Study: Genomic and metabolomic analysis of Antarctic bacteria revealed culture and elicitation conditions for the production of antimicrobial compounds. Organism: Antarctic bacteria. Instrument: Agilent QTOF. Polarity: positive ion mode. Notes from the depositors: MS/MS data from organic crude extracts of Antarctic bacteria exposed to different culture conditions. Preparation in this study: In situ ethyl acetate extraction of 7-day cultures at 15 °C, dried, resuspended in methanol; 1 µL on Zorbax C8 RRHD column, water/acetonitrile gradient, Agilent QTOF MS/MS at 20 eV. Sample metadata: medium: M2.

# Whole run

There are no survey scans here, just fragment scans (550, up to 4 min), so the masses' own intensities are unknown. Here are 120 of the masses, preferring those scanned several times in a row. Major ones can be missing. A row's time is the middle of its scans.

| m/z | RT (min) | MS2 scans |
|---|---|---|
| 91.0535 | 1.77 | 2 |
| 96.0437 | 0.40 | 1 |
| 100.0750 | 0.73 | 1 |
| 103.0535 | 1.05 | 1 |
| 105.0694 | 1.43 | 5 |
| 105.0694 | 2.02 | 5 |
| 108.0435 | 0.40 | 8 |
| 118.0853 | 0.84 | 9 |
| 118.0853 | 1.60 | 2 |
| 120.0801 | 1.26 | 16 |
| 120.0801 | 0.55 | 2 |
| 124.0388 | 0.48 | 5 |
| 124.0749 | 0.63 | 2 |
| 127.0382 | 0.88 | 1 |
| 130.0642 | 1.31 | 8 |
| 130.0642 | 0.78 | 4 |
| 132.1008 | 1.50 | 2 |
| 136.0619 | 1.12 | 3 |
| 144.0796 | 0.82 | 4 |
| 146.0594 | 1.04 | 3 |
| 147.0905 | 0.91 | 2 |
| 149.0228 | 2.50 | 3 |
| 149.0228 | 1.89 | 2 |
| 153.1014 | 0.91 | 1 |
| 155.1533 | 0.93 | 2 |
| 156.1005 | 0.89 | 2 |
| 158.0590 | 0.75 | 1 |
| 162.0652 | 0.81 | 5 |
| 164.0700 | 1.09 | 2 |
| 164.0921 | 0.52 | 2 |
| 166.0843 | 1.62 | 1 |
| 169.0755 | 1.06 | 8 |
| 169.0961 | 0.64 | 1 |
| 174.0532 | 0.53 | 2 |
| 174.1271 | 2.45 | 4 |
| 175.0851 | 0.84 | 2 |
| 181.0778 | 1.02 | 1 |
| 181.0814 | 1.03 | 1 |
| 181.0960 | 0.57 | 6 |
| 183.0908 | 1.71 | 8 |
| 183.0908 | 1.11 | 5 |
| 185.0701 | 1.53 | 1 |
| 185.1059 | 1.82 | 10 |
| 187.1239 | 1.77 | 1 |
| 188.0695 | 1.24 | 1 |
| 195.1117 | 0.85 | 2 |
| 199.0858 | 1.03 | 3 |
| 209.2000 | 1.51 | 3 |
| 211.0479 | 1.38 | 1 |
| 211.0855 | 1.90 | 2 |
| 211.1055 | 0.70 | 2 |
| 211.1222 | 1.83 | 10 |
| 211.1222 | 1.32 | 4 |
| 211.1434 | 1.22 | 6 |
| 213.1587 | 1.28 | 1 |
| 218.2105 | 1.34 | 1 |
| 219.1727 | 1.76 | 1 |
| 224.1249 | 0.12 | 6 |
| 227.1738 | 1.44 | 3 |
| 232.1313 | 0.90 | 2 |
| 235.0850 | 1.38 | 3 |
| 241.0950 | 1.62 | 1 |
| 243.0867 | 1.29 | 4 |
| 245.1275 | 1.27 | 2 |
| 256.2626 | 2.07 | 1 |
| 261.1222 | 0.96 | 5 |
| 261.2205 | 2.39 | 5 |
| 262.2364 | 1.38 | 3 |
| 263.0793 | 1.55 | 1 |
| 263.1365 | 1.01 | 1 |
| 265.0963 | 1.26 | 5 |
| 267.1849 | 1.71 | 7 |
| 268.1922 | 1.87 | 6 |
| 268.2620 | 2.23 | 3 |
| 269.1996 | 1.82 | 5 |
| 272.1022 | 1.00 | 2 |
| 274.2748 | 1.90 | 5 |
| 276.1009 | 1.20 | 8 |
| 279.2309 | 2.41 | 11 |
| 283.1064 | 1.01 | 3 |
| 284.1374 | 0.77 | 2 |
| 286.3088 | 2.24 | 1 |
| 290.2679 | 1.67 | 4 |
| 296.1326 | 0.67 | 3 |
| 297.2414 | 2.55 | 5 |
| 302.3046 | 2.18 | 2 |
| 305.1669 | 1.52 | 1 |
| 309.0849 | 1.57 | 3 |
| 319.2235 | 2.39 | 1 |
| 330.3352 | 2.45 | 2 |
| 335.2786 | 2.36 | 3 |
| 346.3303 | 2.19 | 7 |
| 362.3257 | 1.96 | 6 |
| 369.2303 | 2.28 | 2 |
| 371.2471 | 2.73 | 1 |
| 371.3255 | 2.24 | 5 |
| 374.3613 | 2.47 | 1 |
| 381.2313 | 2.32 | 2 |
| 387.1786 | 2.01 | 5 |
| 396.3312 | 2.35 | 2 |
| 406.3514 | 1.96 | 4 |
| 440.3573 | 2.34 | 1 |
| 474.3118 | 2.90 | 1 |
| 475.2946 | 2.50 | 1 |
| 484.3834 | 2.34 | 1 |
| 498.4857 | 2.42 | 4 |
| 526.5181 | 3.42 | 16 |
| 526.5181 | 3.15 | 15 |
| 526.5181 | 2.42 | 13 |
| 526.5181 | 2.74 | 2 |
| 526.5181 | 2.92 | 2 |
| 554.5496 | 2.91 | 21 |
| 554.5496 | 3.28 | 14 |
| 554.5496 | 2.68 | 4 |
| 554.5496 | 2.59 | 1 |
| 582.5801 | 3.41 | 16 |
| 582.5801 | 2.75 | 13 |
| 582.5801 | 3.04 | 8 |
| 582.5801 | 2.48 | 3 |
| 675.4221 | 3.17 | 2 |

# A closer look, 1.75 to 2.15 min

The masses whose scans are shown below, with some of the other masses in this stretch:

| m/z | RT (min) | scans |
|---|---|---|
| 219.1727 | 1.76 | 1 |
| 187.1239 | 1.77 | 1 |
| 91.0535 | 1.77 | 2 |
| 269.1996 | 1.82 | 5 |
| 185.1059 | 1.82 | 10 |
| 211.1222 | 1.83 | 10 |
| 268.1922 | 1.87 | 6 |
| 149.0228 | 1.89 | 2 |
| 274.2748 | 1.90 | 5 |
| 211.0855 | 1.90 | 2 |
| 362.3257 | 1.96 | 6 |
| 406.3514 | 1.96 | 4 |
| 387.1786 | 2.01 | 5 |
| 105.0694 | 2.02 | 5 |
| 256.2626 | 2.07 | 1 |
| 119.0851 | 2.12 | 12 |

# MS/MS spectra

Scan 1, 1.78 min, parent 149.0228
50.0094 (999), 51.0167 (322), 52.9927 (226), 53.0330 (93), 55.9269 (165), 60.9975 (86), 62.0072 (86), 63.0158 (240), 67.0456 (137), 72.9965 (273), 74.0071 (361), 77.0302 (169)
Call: Tentative composition C8H5O3+. Some main peaks are unassigned, so the spectrum may be mixed.

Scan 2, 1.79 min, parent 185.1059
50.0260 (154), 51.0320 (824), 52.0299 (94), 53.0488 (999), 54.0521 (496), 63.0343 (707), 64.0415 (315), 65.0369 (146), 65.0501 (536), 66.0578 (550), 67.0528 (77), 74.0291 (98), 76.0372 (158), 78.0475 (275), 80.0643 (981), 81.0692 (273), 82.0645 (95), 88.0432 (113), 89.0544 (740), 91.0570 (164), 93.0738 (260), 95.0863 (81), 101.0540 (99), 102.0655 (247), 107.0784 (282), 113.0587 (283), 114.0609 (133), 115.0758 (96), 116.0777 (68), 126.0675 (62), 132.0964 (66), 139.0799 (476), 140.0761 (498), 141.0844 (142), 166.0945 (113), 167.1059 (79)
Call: Composition C12H13N2+; not identified further. This scan alone may not settle the call. Some main peaks are unassigned, so the spectrum may be mixed.

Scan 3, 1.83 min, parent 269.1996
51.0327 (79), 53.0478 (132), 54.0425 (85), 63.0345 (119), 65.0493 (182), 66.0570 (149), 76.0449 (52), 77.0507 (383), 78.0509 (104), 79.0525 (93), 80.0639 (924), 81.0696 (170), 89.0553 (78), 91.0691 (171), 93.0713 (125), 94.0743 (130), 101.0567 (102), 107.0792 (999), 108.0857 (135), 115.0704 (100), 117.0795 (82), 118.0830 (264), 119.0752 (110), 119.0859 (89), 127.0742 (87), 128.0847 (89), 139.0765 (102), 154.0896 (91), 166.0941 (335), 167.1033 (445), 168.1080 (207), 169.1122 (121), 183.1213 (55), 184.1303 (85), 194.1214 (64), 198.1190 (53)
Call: Composition C18H25N2+; not identified further. This scan alone may not settle the call. Some main peaks are unassigned, so the spectrum may be mixed.

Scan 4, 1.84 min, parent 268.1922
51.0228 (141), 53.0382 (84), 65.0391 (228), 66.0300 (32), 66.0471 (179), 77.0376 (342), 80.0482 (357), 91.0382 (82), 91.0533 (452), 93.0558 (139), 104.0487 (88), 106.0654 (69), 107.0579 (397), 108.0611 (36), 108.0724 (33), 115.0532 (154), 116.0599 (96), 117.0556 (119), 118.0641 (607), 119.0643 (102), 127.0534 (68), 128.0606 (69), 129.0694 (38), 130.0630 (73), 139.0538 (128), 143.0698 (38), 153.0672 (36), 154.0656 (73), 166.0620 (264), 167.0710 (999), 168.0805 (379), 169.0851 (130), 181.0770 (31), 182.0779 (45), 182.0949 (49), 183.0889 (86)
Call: Fragments with one fitting formula: 106.0654 C7H8N+, 91.0382 C3H7O3+, 65.0391 C5H5+. Tentative formulas, best first: C15H26NO3+, score 0.36. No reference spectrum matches.

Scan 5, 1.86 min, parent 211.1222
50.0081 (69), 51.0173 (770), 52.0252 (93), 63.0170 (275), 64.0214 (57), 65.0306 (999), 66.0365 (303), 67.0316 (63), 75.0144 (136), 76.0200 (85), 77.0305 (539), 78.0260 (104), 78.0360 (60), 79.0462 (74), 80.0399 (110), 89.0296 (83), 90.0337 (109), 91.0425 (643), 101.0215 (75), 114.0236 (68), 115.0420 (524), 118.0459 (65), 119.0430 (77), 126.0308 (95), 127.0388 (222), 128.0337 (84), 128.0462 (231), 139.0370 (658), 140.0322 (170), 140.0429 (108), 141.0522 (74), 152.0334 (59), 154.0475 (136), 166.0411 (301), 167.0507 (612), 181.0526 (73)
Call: Tentative composition C14H15N2+. This scan alone may not settle the call. Some main peaks are unassigned, so the spectrum may be mixed.

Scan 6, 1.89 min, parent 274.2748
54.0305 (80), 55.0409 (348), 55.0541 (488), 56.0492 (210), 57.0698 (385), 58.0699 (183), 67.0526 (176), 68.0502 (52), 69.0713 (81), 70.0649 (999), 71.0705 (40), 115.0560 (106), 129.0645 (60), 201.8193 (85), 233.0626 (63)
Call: [M+H]+ of C16H35NO2; probably Lauryldiethanolamine, CCCCCCCCCCCCN(CCO)CCO or a near isomer. Class: Organonitrogen compounds.
Peak formulas, by exact mass: 55.0541: C4H7+ | 56.0492: C3H6N+ | 57.0698: C4H9+ | 67.0526: C5H7+ | 68.0502: C4H6N+ | 69.0713: C5H9+ | 70.0649: C4H8N+

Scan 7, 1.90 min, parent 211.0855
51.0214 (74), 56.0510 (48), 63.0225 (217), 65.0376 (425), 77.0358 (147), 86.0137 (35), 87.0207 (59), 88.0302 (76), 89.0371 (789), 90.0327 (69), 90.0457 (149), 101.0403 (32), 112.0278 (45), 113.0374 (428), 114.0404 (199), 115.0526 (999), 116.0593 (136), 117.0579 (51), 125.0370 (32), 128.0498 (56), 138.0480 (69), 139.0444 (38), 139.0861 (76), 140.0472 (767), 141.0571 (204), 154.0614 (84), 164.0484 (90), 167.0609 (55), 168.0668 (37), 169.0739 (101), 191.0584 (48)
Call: Ion C13H11N2O+, likely [M+H]+ of C13H10N2O; structure open.
Peak formulas, by exact mass: 51.0214: C4H3+ | 63.0225: C5H3+ | 65.0376: C5H5+ | 89.0371: C7H5+ | 90.0327: C6H4N+ | 113.0374: C9H5+ loss of C4H6N2O | 115.0526: C9H7+ loss of C4H4N2O | 128.0498: C9H6N+ loss of C4H5NO | 167.0609: C11H7N2+ loss of C2H4O | 169.0739: C11H9N2+ loss of C2H2O

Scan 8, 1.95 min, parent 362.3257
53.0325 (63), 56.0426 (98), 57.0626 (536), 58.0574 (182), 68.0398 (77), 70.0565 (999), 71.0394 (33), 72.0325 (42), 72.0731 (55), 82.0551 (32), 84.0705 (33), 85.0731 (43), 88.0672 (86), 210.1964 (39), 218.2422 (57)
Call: Composition C20H44NO4+; not identified further. This scan alone may not settle the call. Some main peaks are unassigned, so the spectrum may be mixed.

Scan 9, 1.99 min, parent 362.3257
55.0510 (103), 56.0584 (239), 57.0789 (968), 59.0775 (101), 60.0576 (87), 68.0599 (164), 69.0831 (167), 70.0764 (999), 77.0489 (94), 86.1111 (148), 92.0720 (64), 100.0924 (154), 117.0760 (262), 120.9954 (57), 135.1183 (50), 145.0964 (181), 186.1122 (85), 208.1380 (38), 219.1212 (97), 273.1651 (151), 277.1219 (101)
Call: Tentative composition C20H44NO4+. This scan alone may not settle the call. Some main peaks are unassigned, so the spectrum may be mixed.

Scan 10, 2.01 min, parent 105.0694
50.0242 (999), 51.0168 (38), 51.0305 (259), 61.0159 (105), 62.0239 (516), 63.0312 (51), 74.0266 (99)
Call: Tentative composition C8H9+. Some main peaks are unassigned, so the spectrum may be mixed.

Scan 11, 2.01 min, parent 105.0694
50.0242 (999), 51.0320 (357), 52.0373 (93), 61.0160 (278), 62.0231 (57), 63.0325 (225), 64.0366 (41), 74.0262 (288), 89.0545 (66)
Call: Tentative composition C8H9+. Some main peaks are unassigned, so the spectrum may be mixed.

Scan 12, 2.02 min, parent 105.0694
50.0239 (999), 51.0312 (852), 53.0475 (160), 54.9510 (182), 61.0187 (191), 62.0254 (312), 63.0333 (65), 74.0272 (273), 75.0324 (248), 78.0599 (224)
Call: Tentative composition C8H9+. Some main peaks are unassigned, so the spectrum may be mixed.

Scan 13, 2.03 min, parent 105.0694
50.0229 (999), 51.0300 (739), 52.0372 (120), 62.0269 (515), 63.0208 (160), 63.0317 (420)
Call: Tentative composition C8H9+. Some main peaks are unassigned, so the spectrum may be mixed.

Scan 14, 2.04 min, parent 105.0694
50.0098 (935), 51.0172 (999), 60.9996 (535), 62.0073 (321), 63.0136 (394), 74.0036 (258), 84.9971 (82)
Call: Composition C8H9+; not identified further. Some main peaks are unassigned, so the spectrum may be mixed.

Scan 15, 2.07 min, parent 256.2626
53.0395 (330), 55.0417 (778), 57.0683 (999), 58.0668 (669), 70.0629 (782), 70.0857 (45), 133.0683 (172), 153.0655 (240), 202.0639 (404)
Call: Composition C16H34NO+; not identified further. Some main peaks are unassigned, so the spectrum may be mixed.

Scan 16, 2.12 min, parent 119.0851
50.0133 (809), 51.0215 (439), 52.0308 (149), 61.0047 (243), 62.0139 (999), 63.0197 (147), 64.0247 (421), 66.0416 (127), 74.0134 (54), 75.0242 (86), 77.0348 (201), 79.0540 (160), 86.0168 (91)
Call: Composition C9H11+; not identified further. This scan alone may not settle the call. Some main peaks are unassigned, so the spectrum may be mixed.

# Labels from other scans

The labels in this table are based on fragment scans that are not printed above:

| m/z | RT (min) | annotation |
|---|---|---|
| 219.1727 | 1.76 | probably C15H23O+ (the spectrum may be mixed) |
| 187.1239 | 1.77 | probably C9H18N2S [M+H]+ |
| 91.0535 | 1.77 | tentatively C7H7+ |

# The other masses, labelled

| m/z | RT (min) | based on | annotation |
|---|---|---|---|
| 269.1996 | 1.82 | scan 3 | probably C18H25N2+ (the spectrum may be mixed) |
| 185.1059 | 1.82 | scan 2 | probably C12H13N2+ (the spectrum may be mixed) |
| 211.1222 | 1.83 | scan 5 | tentatively C14H15N2+ (the spectrum may be mixed) |
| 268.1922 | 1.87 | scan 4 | not assigned |
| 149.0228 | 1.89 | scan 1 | tentatively C8H5O3+ (the spectrum may be mixed) |
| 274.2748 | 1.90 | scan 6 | likely Lauryldiethanolamine or an isomer, C16H35NO2 [M+H]+, usually a lab contaminant |
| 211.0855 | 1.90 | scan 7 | probably C13H10N2O [M+H]+ |
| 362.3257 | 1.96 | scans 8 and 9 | probably C20H44NO4+ (the spectrum may be mixed) |
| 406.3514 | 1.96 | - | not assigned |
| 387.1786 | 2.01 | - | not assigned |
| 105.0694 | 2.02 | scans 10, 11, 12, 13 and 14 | tentatively C8H9+ (the spectrum may be mixed) |
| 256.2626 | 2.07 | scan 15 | probably C16H34NO+ (the spectrum may be mixed) |
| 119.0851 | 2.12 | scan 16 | probably C9H11+ (the spectrum may be mixed) |